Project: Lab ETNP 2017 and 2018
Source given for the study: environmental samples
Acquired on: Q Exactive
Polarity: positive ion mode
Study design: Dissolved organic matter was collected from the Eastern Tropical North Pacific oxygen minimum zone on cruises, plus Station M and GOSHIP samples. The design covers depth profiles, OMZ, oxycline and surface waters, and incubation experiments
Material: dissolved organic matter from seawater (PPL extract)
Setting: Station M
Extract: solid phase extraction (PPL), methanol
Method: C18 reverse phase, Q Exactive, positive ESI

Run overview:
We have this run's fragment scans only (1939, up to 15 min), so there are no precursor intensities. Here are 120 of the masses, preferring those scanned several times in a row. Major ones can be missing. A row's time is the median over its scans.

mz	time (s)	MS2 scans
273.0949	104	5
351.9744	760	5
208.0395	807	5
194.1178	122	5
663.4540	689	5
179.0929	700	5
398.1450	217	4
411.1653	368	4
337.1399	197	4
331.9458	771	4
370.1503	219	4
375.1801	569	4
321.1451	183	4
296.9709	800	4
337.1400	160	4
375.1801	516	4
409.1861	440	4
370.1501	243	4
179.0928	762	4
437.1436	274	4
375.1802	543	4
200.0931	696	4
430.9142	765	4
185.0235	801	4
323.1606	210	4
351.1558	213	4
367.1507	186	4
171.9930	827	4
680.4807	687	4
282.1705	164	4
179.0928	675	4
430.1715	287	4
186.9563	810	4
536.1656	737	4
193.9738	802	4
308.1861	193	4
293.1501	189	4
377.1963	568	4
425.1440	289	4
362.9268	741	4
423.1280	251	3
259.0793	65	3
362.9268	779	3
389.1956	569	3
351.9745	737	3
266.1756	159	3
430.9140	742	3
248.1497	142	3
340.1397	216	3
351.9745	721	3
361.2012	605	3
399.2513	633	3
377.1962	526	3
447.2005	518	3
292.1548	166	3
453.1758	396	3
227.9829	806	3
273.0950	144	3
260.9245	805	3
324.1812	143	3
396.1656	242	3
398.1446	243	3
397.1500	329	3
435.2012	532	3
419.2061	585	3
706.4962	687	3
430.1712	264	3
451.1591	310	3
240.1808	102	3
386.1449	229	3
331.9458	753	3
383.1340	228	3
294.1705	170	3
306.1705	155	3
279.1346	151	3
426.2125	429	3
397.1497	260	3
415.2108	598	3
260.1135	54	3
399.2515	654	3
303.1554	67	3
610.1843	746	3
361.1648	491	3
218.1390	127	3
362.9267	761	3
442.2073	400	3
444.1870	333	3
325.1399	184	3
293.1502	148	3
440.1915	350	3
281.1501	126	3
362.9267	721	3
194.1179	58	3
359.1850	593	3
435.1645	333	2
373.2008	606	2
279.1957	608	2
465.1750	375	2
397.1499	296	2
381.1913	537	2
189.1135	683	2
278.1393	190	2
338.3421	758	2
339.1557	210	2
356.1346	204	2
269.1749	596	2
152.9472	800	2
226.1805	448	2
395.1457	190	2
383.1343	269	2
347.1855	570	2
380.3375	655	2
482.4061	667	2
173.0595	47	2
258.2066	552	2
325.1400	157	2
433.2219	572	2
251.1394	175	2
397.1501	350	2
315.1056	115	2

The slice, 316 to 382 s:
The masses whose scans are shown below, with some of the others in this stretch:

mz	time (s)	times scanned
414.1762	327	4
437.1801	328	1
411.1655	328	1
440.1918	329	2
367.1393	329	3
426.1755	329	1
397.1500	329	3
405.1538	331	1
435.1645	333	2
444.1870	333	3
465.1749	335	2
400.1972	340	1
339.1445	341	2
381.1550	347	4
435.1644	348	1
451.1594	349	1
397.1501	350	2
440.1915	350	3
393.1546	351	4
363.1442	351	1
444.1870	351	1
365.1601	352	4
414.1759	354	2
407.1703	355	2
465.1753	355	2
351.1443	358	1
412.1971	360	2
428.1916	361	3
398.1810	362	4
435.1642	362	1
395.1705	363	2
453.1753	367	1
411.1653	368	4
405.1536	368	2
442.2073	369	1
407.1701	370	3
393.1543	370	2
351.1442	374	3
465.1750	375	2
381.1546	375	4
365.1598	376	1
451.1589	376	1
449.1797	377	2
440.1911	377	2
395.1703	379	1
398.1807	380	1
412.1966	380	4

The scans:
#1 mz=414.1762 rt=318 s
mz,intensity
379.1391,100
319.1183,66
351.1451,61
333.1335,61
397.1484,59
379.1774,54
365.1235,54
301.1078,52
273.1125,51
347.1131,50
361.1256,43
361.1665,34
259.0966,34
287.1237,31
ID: C19H28NO9+; most likely C19H24O9 as [M+NH4]+. No structure assigned. (p = 0.98).
Annotated peaks:
m/z 397.1484 C19H25O9+ (loss of NH3)
m/z 379.1391 C19H23O8+ (loss of H2O + NH3)
m/z 365.1235 C18H21O8+
m/z 351.1451 C18H23O7+ (loss of CH5NO2)
m/z 347.1131 C18H19O7+
m/z 333.1335 C18H21O6+
m/z 319.1183 C17H19O6+
m/z 301.1078 C17H17O5+
m/z 273.1125 C16H17O4+

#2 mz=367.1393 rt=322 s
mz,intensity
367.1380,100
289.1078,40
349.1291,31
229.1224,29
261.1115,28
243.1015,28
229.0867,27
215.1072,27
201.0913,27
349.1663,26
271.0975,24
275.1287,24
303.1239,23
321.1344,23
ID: Composition C18H23O8+; not identified further. (p = 1.00).
Annotated peaks:
m/z 367.1380 C18H23O8+ precursor
m/z 349.1291 C18H21O7+ (loss of H2O)
m/z 321.1344 C17H21O6+ (loss of CH2O2)
m/z 303.1239 C17H19O5+ (loss of CH2O2 + H2O)
m/z 289.1078 C16H17O5+ (loss of C2H6O3)
m/z 275.1287 C16H19O4+ (loss of C2H4O4)
m/z 271.0975 C16H15O4+
m/z 261.1115 C15H17O4+
m/z 243.1015 C15H15O3+
m/z 229.1224 C15H17O2+
m/z 229.0867 C14H13O3+
m/z 215.1072 C14H15O2+
m/z 201.0913 C13H13O2+

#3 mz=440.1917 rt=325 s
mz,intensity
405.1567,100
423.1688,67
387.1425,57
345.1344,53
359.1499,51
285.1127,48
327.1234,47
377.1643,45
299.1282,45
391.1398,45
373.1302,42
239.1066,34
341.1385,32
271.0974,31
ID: C21H30NO9+; most likely C21H26O9 as [M+NH4]+. No structure assigned. (p = 0.91).
Annotated peaks:
m/z 391.1398 C20H23O8+
m/z 359.1499 C20H23O6+
m/z 345.1344 C19H21O6+
m/z 341.1385 C20H21O5+
m/z 327.1234 C19H19O5+
m/z 299.1282 C18H19O4+
m/z 239.1066 C16H15O2+

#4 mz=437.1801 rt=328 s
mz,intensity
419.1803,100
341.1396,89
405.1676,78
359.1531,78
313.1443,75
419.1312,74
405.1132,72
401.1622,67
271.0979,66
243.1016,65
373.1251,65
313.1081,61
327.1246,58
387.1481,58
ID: Composition C22H29O9+; not identified further. A better scan would help confirm this. (p = 0.92).
Annotated peaks:
m/z 341.1396 C20H21O5+
m/z 313.1443 C19H21O4+
m/z 243.1016 C15H15O3+

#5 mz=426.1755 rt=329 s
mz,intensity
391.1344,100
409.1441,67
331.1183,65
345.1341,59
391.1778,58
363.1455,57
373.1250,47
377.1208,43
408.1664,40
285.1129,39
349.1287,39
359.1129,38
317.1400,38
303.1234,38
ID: Composition C20H28NO9+; not identified further.

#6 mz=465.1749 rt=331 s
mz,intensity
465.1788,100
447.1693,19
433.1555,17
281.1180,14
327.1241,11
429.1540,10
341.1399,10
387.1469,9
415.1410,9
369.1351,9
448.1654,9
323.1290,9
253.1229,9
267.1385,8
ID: Tentative composition C23H29O10+. A better scan would help confirm this. (p = 0.74).
Annotated peaks:
m/z 465.1788 C23H29O10+ precursor
m/z 429.1540 C23H25O8+ (loss of 2 H2O)
m/z 341.1399 C20H21O5+
m/z 327.1241 C19H19O5+
m/z 323.1290 C20H19O4+
m/z 281.1180 C18H17O3+
m/z 267.1385 C18H19O2+
m/z 253.1229 C17H17O2+

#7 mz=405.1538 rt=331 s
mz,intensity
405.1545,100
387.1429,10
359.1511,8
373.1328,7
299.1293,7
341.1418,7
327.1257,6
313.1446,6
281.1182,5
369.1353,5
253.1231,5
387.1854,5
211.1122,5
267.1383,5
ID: Appears at about the same time as scan 3, and together they fit one molecule, C21H26O9, as [M+NH4]+ there and [M+H-H2O]+ here. That would make the ion C21H25O8+.
Annotated peaks:
m/z 405.1545 C21H25O8+ precursor
m/z 313.1446 C19H21O4+ (loss of C2H4O4)
m/z 281.1182 C18H17O3+
m/z 267.1383 C18H19O2+
m/z 253.1231 C17H17O2+
m/z 211.1122 C15H15O+

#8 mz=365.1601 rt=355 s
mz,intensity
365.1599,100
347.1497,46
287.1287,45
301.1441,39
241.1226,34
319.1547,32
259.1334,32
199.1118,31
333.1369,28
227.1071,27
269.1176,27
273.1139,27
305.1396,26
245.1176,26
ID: Composition C19H25O7+; not identified further. (p = 1.00).
Annotated peaks:
m/z 365.1599 C19H25O7+ precursor
m/z 347.1497 C19H23O6+ (loss of H2O)
m/z 319.1547 C18H23O5+ (loss of CH2O2)
m/z 305.1396 C17H21O5+ (loss of C2H4O2)
m/z 301.1441 C18H21O4+ (loss of CH2O2 + H2O)
m/z 287.1287 C17H19O4+ (loss of C2H6O3)
m/z 269.1176 C17H17O3+
m/z 259.1334 C16H19O3+
m/z 245.1176 C15H17O3+
m/z 241.1226 C16H17O2+
m/z 227.1071 C15H15O2+
m/z 199.1118 C14H15O+

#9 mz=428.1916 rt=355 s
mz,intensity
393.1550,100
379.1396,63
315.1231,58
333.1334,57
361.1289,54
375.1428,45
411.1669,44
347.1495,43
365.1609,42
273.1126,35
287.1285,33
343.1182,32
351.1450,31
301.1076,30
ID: C20H30NO9+; most likely C20H26O9 as [M+NH4]+. No structure assigned. (p = 0.98).
Annotated peaks:
m/z 411.1669 C20H27O9+ (loss of NH3)
m/z 393.1550 C20H25O8+ (loss of H2O + NH3)
m/z 379.1396 C19H23O8+
m/z 365.1609 C19H25O7+ (loss of CH5NO2)
m/z 361.1289 C19H21O7+
m/z 351.1450 C18H23O7+ (loss of C2H7NO2)
m/z 347.1495 C19H23O6+
m/z 343.1182 C19H19O6+
m/z 333.1334 C18H21O6+
m/z 315.1231 C18H19O5+
m/z 301.1076 C17H17O5+
m/z 287.1285 C17H19O4+

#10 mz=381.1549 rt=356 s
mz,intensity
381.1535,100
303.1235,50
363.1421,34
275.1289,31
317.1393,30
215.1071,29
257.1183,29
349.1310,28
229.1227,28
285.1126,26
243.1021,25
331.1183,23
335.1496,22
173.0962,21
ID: C19H25O8+; most likely C19H24O8 as [M+H]+. No structure assigned. (p = 0.93).
Annotated peaks:
m/z 381.1535 C19H25O8+ precursor
m/z 335.1496 C18H23O6+ (loss of CH2O2)
m/z 331.1183 C18H19O6+
m/z 317.1393 C18H21O5+ (loss of CH2O2 + H2O)
m/z 303.1235 C17H19O5+ (loss of C2H6O3)
m/z 285.1126 C17H17O4+
m/z 275.1289 C16H19O4+
m/z 257.1183 C16H17O3+
m/z 243.1021 C15H15O3+
m/z 229.1227 C15H17O2+
m/z 215.1071 C14H15O2+
m/z 173.0962 C12H13O+

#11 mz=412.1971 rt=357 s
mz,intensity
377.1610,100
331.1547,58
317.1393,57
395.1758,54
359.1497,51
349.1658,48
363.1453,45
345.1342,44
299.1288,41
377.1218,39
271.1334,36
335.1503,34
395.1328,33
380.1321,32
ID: C20H30NO8+; most likely C20H26O8 as [M+NH4]+. No structure assigned. (p = 0.98).
Annotated peaks:
m/z 377.1610 C20H25O7+ (loss of H2O + NH3)
m/z 363.1453 C19H23O7+
m/z 359.1497 C20H23O6+ (loss of 2 H2O + NH3)
m/z 349.1658 C19H25O6+ (loss of CH5NO2)
m/z 345.1342 C19H21O6+
m/z 335.1503 C18H23O6+ (loss of C2H7NO2)
m/z 331.1547 C19H23O5+
m/z 317.1393 C18H21O5+
m/z 299.1288 C18H19O4+
m/z 271.1334 C17H19O3+

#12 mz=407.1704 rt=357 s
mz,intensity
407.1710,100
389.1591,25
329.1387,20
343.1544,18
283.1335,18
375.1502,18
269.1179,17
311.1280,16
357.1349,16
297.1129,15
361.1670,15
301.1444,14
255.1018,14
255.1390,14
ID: C21H27O8+; most likely C21H26O8 as [M+H]+. No structure assigned. (p = 0.92).
Annotated peaks:
m/z 407.1710 C21H27O8+ precursor
m/z 389.1591 C21H25O7+ (loss of H2O)
m/z 357.1349 C20H21O6+
m/z 343.1544 C20H23O5+ (loss of CH2O2 + H2O)
m/z 329.1387 C19H21O5+ (loss of C2H6O3)
m/z 311.1280 C19H19O4+
m/z 301.1444 C18H21O4+
m/z 297.1129 C18H17O4+
m/z 283.1335 C18H19O3+
m/z 269.1179 C17H17O3+
m/z 255.1390 C17H19O2+
m/z 255.1018 C16H15O3+

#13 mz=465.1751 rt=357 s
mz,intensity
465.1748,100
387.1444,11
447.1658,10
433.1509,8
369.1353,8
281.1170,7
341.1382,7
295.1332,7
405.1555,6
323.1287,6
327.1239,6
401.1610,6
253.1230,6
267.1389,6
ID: Tentative composition C23H29O10+. (p = 0.80).
Annotated peaks:
m/z 465.1748 C23H29O10+ precursor
m/z 447.1658 C23H27O9+ (loss of H2O)
m/z 433.1509 C22H25O9+ (loss of CH4O)
m/z 405.1555 C21H25O8+ (loss of C2H4O2)
m/z 401.1610 C22H25O7+ (loss of CH2O2 + H2O)
m/z 387.1444 C21H23O7+ (loss of C2H6O3)
m/z 341.1382 C20H21O5+
m/z 327.1239 C19H19O5+
m/z 323.1287 C20H19O4+
m/z 295.1332 C19H19O3+
m/z 281.1170 C18H17O3+
m/z 267.1389 C18H19O2+
m/z 253.1230 C17H17O2+

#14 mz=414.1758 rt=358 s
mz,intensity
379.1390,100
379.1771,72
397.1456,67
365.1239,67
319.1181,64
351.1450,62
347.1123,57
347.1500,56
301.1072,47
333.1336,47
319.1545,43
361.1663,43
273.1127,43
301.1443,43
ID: C19H28NO9+; most likely C19H24O9 as [M+NH4]+. No structure assigned. (p = 0.98).
Annotated peaks:
m/z 379.1390 C19H23O8+ (loss of H2O + NH3)
m/z 365.1239 C18H21O8+
m/z 351.1450 C18H23O7+ (loss of CH5NO2)
m/z 347.1123 C18H19O7+
m/z 333.1336 C18H21O6+
m/z 319.1545 C18H23O5+ (loss of CH5NO4)
m/z 319.1181 C17H19O6+
m/z 301.1443 C18H21O4+
m/z 301.1072 C17H17O5+
m/z 273.1127 C16H17O4+

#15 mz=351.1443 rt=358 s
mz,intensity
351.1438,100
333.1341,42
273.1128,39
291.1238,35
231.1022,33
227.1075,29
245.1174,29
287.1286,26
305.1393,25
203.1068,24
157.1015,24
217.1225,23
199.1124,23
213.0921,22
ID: Composition C18H23O7+; not identified further. (p = 1.00).
Annotated peaks:
m/z 351.1438 C18H23O7+ precursor
m/z 333.1341 C18H21O6+ (loss of H2O)
m/z 305.1393 C17H21O5+ (loss of CH2O2)
m/z 291.1238 C16H19O5+ (loss of C2H4O2)
m/z 287.1286 C17H19O4+ (loss of CH2O2 + H2O)
m/z 273.1128 C16H17O4+ (loss of C2H6O3)
m/z 245.1174 C15H17O3+
m/z 231.1022 C14H15O3+
m/z 227.1075 C15H15O2+
m/z 217.1225 C14H17O2+
m/z 213.0921 C14H13O2+
m/z 203.1068 C13H15O2+
m/z 199.1124 C14H15O+
m/z 157.1015 C12H13+

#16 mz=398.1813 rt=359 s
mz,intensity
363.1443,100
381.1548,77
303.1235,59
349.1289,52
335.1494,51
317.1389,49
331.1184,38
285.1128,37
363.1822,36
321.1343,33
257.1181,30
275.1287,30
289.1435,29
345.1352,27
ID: C19H28NO8+; most likely C19H24O8 as [M+NH4]+. No structure assigned. (p = 0.98).
Annotated peaks:
m/z 381.1548 C19H25O8+ (loss of NH3)
m/z 363.1443 C19H23O7+ (loss of H2O + NH3)
m/z 349.1289 C18H21O7+
m/z 335.1494 C18H23O6+ (loss of CH5NO2)
m/z 331.1184 C18H19O6+
m/z 321.1343 C17H21O6+ (loss of C2H7NO2)
m/z 317.1389 C18H21O5+
m/z 303.1235 C17H19O5+
m/z 289.1435 C17H21O4+
m/z 285.1128 C17H17O4+
m/z 275.1287 C16H19O4+
m/z 257.1181 C16H17O3+

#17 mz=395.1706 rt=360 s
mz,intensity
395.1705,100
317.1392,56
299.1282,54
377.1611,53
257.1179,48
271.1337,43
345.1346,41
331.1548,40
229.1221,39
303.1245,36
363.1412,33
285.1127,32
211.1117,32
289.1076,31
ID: Composition C20H27O8+; not identified further. (p = 1.00).
Annotated peaks:
m/z 395.1705 C20H27O8+ precursor
m/z 377.1611 C20H25O7+ (loss of H2O)
m/z 345.1346 C19H21O6+
m/z 331.1548 C19H23O5+ (loss of CH2O2 + H2O)
m/z 317.1392 C18H21O5+ (loss of C2H6O3)
m/z 299.1282 C18H19O4+
m/z 289.1076 C16H17O5+
m/z 285.1127 C17H17O4+
m/z 271.1337 C17H19O3+
m/z 257.1179 C16H17O3+
m/z 229.1221 C15H17O2+
m/z 211.1117 C15H15O+

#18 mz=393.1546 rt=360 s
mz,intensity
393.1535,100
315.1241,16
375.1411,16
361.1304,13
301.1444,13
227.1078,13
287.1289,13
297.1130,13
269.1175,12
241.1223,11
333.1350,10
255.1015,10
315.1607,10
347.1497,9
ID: C20H25O8+; most likely C20H24O8 as [M+H]+. No structure assigned. (p = 0.91).
Annotated peaks:
m/z 393.1535 C20H25O8+ precursor
m/z 347.1497 C19H23O6+ (loss of CH2O2)
m/z 315.1241 C18H19O5+ (loss of C2H6O3)
m/z 301.1444 C18H21O4+ (loss of C2H4O4)
m/z 297.1130 C18H17O4+
m/z 287.1289 C17H19O4+
m/z 269.1175 C17H17O3+
m/z 255.1015 C16H15O3+
m/z 241.1223 C16H17O2+
m/z 227.1078 C15H15O2+

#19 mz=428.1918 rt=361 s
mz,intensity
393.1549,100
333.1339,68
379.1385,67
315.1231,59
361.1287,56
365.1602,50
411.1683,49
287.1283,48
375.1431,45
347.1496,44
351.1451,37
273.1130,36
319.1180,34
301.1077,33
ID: C20H30NO9+; most likely C20H26O9 as [M+NH4]+. No structure assigned. (p = 0.96).
Annotated peaks:
m/z 393.1549 C20H25O8+ (loss of H2O + NH3)
m/z 379.1385 C19H23O8+
m/z 375.1431 C20H23O7+ (loss of 2 H2O + NH3)
m/z 365.1602 C19H25O7+ (loss of CH5NO2)
m/z 361.1287 C19H21O7+
m/z 351.1451 C18H23O7+ (loss of C2H7NO2)
m/z 347.1496 C19H23O6+
m/z 333.1339 C18H21O6+
m/z 319.1180 C17H19O6+
m/z 315.1231 C18H19O5+
m/z 301.1077 C17H17O5+
m/z 287.1283 C17H19O4+

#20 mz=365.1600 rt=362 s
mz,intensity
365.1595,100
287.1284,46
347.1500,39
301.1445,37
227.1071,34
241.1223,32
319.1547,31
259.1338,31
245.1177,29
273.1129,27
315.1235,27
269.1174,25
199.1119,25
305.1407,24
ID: Composition C19H25O7+; not identified further. (p = 1.00).
Annotated peaks:
m/z 365.1595 C19H25O7+ precursor
m/z 347.1500 C19H23O6+ (loss of H2O)
m/z 319.1547 C18H23O5+ (loss of CH2O2)
m/z 315.1235 C18H19O5+
m/z 301.1445 C18H21O4+ (loss of CH2O2 + H2O)
m/z 287.1284 C17H19O4+ (loss of C2H6O3)
m/z 273.1129 C16H17O4+ (loss of C3H8O3)
m/z 269.1174 C17H17O3+
m/z 259.1338 C16H19O3+
m/z 245.1177 C15H17O3+
m/z 241.1223 C16H17O2+
m/z 227.1071 C15H15O2+
m/z 199.1119 C14H15O+

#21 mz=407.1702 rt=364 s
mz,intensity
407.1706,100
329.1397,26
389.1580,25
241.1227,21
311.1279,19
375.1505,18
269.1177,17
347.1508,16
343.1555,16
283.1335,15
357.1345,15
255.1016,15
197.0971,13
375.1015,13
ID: C21H27O8+; most likely C21H26O8 as [M+H]+. No structure assigned. (p = 0.90).
Annotated peaks:
m/z 407.1706 C21H27O8+ precursor
m/z 357.1345 C20H21O6+
m/z 343.1555 C20H23O5+ (loss of CH2O2 + H2O)
m/z 329.1397 C19H21O5+ (loss of C2H6O3)
m/z 311.1279 C19H19O4+
m/z 283.1335 C18H19O3+
m/z 269.1177 C17H17O3+
m/z 255.1016 C16H15O3+
m/z 241.1227 C16H17O2+
m/z 197.0971 C14H13O+

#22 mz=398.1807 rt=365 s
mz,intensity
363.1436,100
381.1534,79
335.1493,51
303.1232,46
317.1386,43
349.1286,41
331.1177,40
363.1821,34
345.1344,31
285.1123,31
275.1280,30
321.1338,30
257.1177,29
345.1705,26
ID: C19H28NO8+; most likely C19H24O8 as [M+NH4]+. No structure assigned. (p = 0.98).
Annotated peaks:
m/z 363.1436 C19H23O7+ (loss of H2O + NH3)
m/z 349.1286 C18H21O7+
m/z 345.1344 C19H21O6+ (loss of 2 H2O + NH3)
m/z 335.1493 C18H23O6+ (loss of CH5NO2)
m/z 331.1177 C18H19O6+
m/z 321.1338 C17H21O6+ (loss of C2H7NO2)
m/z 317.1386 C18H21O5+
m/z 303.1232 C17H19O5+
m/z 285.1123 C17H17O4+
m/z 275.1280 C16H19O4+
m/z 257.1177 C16H17O3+

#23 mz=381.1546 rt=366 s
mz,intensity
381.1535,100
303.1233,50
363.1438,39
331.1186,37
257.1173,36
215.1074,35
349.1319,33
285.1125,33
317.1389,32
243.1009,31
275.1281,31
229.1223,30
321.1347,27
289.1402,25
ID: Composition C19H25O8+; not identified further. (p = 1.00).
Annotated peaks:
m/z 381.1535 C19H25O8+ precursor
m/z 363.1438 C19H23O7+ (loss of H2O)
m/z 331.1186 C18H19O6+
m/z 321.1347 C17H21O6+ (loss of C2H4O2)
m/z 317.1389 C18H21O5+ (loss of CH2O2 + H2O)
m/z 303.1233 C17H19O5+ (loss of C2H6O3)
m/z 285.1125 C17H17O4+
m/z 275.1281 C16H19O4+
m/z 257.1173 C16H17O3+
m/z 243.1009 C15H15O3+
m/z 229.1223 C15H17O2+
m/z 215.1074 C14H15O2+

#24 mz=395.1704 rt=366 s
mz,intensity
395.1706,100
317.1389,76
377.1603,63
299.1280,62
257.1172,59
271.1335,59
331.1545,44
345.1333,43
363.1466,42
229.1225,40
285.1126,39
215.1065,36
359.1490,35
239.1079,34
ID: Composition C20H27O8+; not identified further. (p = 1.00).
Annotated peaks:
m/z 395.1706 C20H27O8+ precursor
m/z 377.1603 C20H25O7+ (loss of H2O)
m/z 359.1490 C20H23O6+ (loss of 2 H2O)
m/z 345.1333 C19H21O6+
m/z 331.1545 C19H23O5+ (loss of CH2O2 + H2O)
m/z 317.1389 C18H21O5+ (loss of C2H6O3)
m/z 299.1280 C18H19O4+
m/z 285.1126 C17H17O4+
m/z 271.1335 C17H19O3+
m/z 257.1172 C16H17O3+
m/z 229.1225 C15H17O2+
m/z 215.1065 C14H15O2+

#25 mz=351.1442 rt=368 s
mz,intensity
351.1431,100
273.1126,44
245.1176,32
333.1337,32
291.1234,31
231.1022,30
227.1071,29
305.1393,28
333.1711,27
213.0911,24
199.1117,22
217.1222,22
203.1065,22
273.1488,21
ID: Composition C18H23O7+; not identified further. (p = 1.00).
Annotated peaks:
m/z 351.1431 C18H23O7+ precursor
m/z 333.1337 C18H21O6+ (loss of H2O)
m/z 305.1393 C17H21O5+ (loss of CH2O2)
m/z 291.1234 C16H19O5+ (loss of C2H4O2)
m/z 273.1488 C17H21O3+ (loss of CH2O4)
m/z 273.1126 C16H17O4+ (loss of C2H6O3)
m/z 245.1176 C15H17O3+
m/z 231.1022 C14H15O3+
m/z 227.1071 C15H15O2+
m/z 217.1222 C14H17O2+
m/z 213.0911 C14H13O2+
m/z 203.1065 C13H15O2+
m/z 199.1117 C14H15O+

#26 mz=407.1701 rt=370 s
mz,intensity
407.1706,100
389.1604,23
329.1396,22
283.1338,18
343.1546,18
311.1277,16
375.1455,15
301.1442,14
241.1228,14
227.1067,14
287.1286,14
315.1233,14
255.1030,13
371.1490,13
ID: Composition C21H27O8+; not identified further. (p = 1.00).
Annotated peaks:
m/z 407.1706 C21H27O8+ precursor
m/z 389.1604 C21H25O7+ (loss of H2O)
m/z 375.1455 C20H23O7+ (loss of CH4O)
m/z 371.1490 C21H23O6+ (loss of 2 H2O)
m/z 343.1546 C20H23O5+ (loss of CH2O2 + H2O)
m/z 329.1396 C19H21O5+ (loss of C2H6O3)
m/z 315.1233 C18H19O5+ (loss of C3H8O3)
m/z 311.1277 C19H19O4+
m/z 301.1442 C18H21O4+
m/z 287.1286 C17H19O4+
m/z 283.1338 C18H19O3+
m/z 241.1228 C16H17O2+
m/z 227.1067 C15H15O2+

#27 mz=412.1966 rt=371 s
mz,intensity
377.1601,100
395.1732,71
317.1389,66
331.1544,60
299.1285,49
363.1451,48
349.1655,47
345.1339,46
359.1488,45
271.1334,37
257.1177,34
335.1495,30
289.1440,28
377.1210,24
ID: C20H30NO8+; most likely C20H26O8 as [M+NH4]+. No structure assigned. (p = 0.98).
Annotated peaks:
m/z 377.1601 C20H25O7+ (loss of H2O + NH3)
m/z 363.1451 C19H23O7+
m/z 359.1488 C20H23O6+ (loss of 2 H2O + NH3)
m/z 349.1655 C19H25O6+ (loss of CH5NO2)
m/z 345.1339 C19H21O6+
m/z 335.1495 C18H23O6+ (loss of C2H7NO2)
m/z 331.1544 C19H23O5+
m/z 317.1389 C18H21O5+
m/z 299.1285 C18H19O4+
m/z 289.1440 C17H21O4+
m/z 271.1334 C17H19O3+

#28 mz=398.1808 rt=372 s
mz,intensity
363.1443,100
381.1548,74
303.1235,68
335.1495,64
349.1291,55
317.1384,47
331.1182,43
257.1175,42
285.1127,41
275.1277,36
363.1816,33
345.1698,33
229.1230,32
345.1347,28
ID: C19H28NO8+; most likely C19H24O8 as [M+NH4]+. No structure assigned. (p = 0.97).
Annotated peaks:
m/z 381.1548 C19H25O8+ (loss of NH3)
m/z 363.1443 C19H23O7+ (loss of H2O + NH3)
m/z 349.1291 C18H21O7+
m/z 345.1347 C19H21O6+ (loss of 2 H2O + NH3)
m/z 335.1495 C18H23O6+ (loss of CH5NO2)
m/z 331.1182 C18H19O6+
m/z 317.1384 C18H21O5+
m/z 303.1235 C17H19O5+
m/z 285.1127 C17H17O4+
m/z 275.1277 C16H19O4+
m/z 257.1175 C16H17O3+
m/z 229.1230 C15H17O2+

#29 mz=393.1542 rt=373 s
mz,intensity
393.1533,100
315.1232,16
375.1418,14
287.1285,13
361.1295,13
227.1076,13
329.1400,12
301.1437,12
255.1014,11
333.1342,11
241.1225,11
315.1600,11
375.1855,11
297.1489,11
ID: C20H25O8+; most likely C20H24O8 as [M+H]+. No structure assigned. (p = 0.90).
Annotated peaks:
m/z 393.1533 C20H25O8+ precursor
m/z 361.1295 C19H21O7+ (loss of CH4O)
m/z 333.1342 C18H21O6+ (loss of C2H4O2)
m/z 315.1600 C19H23O4+ (loss of CH2O4)
m/z 315.1232 C18H19O5+ (loss of C2H6O3)
m/z 301.1437 C18H21O4+ (loss of C2H4O4)
m/z 297.1489 C19H21O3+ (loss of CH4O5)
m/z 287.1285 C17H19O4+
m/z 255.1014 C16H15O3+
m/z 241.1225 C16H17O2+
m/z 227.1076 C15H15O2+

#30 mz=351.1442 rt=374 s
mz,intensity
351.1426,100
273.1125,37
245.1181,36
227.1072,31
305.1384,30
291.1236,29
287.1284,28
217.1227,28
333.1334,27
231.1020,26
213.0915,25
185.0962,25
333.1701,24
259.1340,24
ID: Composition C18H23O7+; not identified further. (p = 0.99).
Annotated peaks:
m/z 351.1426 C18H23O7+ precursor
m/z 333.1334 C18H21O6+ (loss of H2O)
m/z 305.1384 C17H21O5+ (loss of CH2O2)
m/z 291.1236 C16H19O5+ (loss of C2H4O2)
m/z 287.1284 C17H19O4+ (loss of CH2O2 + H2O)
m/z 273.1125 C16H17O4+ (loss of C2H6O3)
m/z 259.1340 C16H19O3+ (loss of C2H4O4)
m/z 245.1181 C15H17O3+
m/z 231.1020 C14H15O3+
m/z 227.1072 C15H15O2+
m/z 217.1227 C14H17O2+
m/z 213.0915 C14H13O2+
m/z 185.0962 C13H13O+

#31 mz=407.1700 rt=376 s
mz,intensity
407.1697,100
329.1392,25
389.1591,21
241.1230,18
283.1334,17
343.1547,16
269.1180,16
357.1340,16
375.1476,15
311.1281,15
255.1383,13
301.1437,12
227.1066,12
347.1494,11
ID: C21H27O8+; most likely C21H26O8 as [M+H]+. No structure assigned. (p = 0.94).
Annotated peaks:
m/z 407.1697 C21H27O8+ precursor
m/z 389.1591 C21H25O7+ (loss of H2O)
m/z 357.1340 C20H21O6+
m/z 347.1494 C19H23O6+ (loss of C2H4O2)
m/z 343.1547 C20H23O5+ (loss of CH2O2 + H2O)
m/z 329.1392 C19H21O5+ (loss of C2H6O3)
m/z 311.1281 C19H19O4+
m/z 301.1437 C18H21O4+
m/z 283.1334 C18H19O3+
m/z 269.1180 C17H17O3+
m/z 255.1383 C17H19O2+
m/z 241.1230 C16H17O2+
m/z 227.1066 C15H15O2+

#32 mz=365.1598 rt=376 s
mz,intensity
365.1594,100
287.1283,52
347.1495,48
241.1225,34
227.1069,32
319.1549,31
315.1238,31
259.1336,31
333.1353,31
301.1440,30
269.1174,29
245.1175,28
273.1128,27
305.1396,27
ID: Composition C19H25O7+; not identified further. (p = 1.00).
Annotated peaks:
m/z 365.1594 C19H25O7+ precursor
m/z 347.1495 C19H23O6+ (loss of H2O)
m/z 319.1549 C18H23O5+ (loss of CH2O2)
m/z 315.1238 C18H19O5+
m/z 305.1396 C17H21O5+ (loss of C2H4O2)
m/z 301.1440 C18H21O4+ (loss of CH2O2 + H2O)
m/z 287.1283 C17H19O4+ (loss of C2H6O3)
m/z 273.1128 C16H17O4+ (loss of C3H8O3)
m/z 269.1174 C17H17O3+
m/z 259.1336 C16H19O3+
m/z 245.1175 C15H17O3+
m/z 241.1225 C16H17O2+
m/z 227.1069 C15H15O2+

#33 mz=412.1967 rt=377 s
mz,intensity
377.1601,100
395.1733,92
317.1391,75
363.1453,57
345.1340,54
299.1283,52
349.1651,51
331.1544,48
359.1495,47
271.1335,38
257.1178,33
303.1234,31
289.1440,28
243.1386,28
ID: C20H30NO8+; most likely C20H26O8 as [M+NH4]+. No structure assigned. (p = 0.95).
Annotated peaks:
m/z 377.1601 C20H25O7+ (loss of H2O + NH3)
m/z 363.1453 C19H23O7+
m/z 359.1495 C20H23O6+ (loss of 2 H2O + NH3)
m/z 349.1651 C19H25O6+ (loss of CH5NO2)
m/z 345.1340 C19H21O6+
m/z 331.1544 C19H23O5+
m/z 317.1391 C18H21O5+
m/z 303.1234 C17H19O5+
m/z 299.1283 C18H19O4+
m/z 289.1440 C17H21O4+
m/z 271.1335 C17H19O3+
m/z 243.1386 C16H19O2+

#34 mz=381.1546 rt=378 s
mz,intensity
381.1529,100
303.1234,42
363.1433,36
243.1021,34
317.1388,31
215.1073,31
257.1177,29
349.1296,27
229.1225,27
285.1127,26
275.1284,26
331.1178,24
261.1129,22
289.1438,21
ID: Composition C19H25O8+; not identified further. (p = 1.00).
Annotated peaks:
m/z 381.1529 C19H25O8+ precursor
m/z 363.1433 C19H23O7+ (loss of H2O)
m/z 349.1296 C18H21O7+ (loss of CH4O)
m/z 331.1178 C18H19O6+
m/z 317.1388 C18H21O5+ (loss of CH2O2 + H2O)
m/z 303.1234 C17H19O5+ (loss of C2H6O3)
m/z 289.1438 C17H21O4+ (loss of C2H4O4)
m/z 285.1127 C17H17O4+
m/z 275.1284 C16H19O4+
m/z 261.1129 C15H17O4+
m/z 257.1177 C16H17O3+
m/z 243.1021 C15H15O3+
m/z 229.1225 C15H17O2+
m/z 215.1073 C14H15O2+

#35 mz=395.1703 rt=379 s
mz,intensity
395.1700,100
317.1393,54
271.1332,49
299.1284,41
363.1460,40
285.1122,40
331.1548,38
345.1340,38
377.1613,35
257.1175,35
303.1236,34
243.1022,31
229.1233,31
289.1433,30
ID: Composition C20H27O8+; not identified further. (p = 1.00).
Annotated peaks:
m/z 395.1700 C20H27O8+ precursor
m/z 377.1613 C20H25O7+ (loss of H2O)
m/z 345.1340 C19H21O6+
m/z 331.1548 C19H23O5+ (loss of CH2O2 + H2O)
m/z 317.1393 C18H21O5+ (loss of C2H6O3)
m/z 303.1236 C17H19O5+ (loss of C3H8O3)
m/z 299.1284 C18H19O4+
m/z 289.1433 C17H21O4+
m/z 285.1122 C17H17O4+
m/z 271.1332 C17H19O3+
m/z 257.1175 C16H17O3+
m/z 243.1022 C15H15O3+
m/z 229.1233 C15H17O2+

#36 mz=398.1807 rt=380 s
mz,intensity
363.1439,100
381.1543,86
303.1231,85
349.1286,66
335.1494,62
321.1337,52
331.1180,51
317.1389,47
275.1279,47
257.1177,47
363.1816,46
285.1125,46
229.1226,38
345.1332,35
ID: Composition C19H28NO8+; not identified further. (p = 1.00).
Annotated peaks:
m/z 381.1543 C19H25O8+ (loss of NH3)
m/z 363.1439 C19H23O7+ (loss of H2O + NH3)
m/z 349.1286 C18H21O7+
m/z 345.1332 C19H21O6+ (loss of 2 H2O + NH3)
m/z 335.1494 C18H23O6+ (loss of CH5NO2)
m/z 331.1180 C18H19O6+
m/z 321.1337 C17H21O6+ (loss of C2H7NO2)
m/z 317.1389 C18H21O5+
m/z 303.1231 C17H19O5+
m/z 285.1125 C17H17O4+
m/z 275.1279 C16H19O4+
m/z 257.1177 C16H17O3+
m/z 229.1226 C15H17O2+

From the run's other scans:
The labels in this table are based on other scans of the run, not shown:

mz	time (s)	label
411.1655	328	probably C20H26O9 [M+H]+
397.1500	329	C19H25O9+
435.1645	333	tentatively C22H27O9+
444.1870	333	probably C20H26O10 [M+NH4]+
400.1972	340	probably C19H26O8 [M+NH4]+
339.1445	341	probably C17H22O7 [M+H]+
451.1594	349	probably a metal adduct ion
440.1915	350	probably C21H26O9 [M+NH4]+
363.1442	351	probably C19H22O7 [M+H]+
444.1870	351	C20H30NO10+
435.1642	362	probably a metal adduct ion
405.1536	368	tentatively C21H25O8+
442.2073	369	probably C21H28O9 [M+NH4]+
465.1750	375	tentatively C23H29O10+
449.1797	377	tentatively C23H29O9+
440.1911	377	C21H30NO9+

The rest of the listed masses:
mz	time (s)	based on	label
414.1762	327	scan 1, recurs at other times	probably C19H24O9 [M+NH4]+ (perhaps background, or a peak's tail)
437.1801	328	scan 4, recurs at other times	probably C22H29O9+ (perhaps background, or a peak's tail)
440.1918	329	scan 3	probably C21H26O9 [M+NH4]+
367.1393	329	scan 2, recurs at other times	C18H23O8+ (perhaps background, or a peak's tail)
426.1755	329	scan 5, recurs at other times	probably C20H28NO9+ (perhaps background, or a peak's tail)
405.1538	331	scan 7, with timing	probably [M+H-H2O]+ of the molecule that gives 440.1918 (C21H26O9)
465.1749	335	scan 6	tentatively C23H29O10+
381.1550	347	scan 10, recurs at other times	probably C19H24O8 [M+H]+ (perhaps background, or a peak's tail)
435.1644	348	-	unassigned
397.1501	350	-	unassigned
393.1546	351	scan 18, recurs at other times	probably C20H24O8 [M+H]+ (perhaps background, or a peak's tail)
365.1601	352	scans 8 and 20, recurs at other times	C19H25O7+ (perhaps background, or a peak's tail)
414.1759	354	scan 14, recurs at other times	probably C19H24O9 [M+NH4]+ (perhaps background, or a peak's tail)
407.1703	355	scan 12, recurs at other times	probably C21H26O8 [M+H]+ (perhaps background, or a peak's tail)
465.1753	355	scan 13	tentatively C23H29O10+
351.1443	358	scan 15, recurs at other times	C18H23O7+ (perhaps background, or a peak's tail)
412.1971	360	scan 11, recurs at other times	probably C20H26O8 [M+NH4]+ (perhaps background, or a peak's tail)
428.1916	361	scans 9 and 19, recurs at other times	probably C20H26O9 [M+NH4]+ (perhaps background, or a peak's tail)
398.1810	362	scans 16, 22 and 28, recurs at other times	probably C19H24O8 [M+NH4]+ (perhaps background, or a peak's tail)
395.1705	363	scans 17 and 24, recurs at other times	C20H27O8+ (perhaps background, or a peak's tail)
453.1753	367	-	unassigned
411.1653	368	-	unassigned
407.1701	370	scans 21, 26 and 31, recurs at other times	probably C21H26O8 [M+H]+ (perhaps background, or a peak's tail)
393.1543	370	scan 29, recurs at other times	probably C20H24O8 [M+H]+ (perhaps background, or a peak's tail)
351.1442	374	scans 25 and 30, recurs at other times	C18H23O7+ (perhaps background, or a peak's tail)
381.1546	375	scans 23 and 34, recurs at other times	C19H25O8+ (perhaps background, or a peak's tail)
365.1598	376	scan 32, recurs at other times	C19H25O7+ (perhaps background, or a peak's tail)
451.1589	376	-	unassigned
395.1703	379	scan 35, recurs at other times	C20H27O8+ (perhaps background, or a peak's tail)
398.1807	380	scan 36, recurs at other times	C19H28NO8+ (perhaps background, or a peak's tail)
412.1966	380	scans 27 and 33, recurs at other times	probably C20H26O8 [M+NH4]+ (perhaps background, or a peak's tail)

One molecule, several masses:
- At 329 s, 2 masses probably come from one molecule, C21H26O9: 440.1918 [M+NH4]+ and 405.1538 [M+H-H2O]+.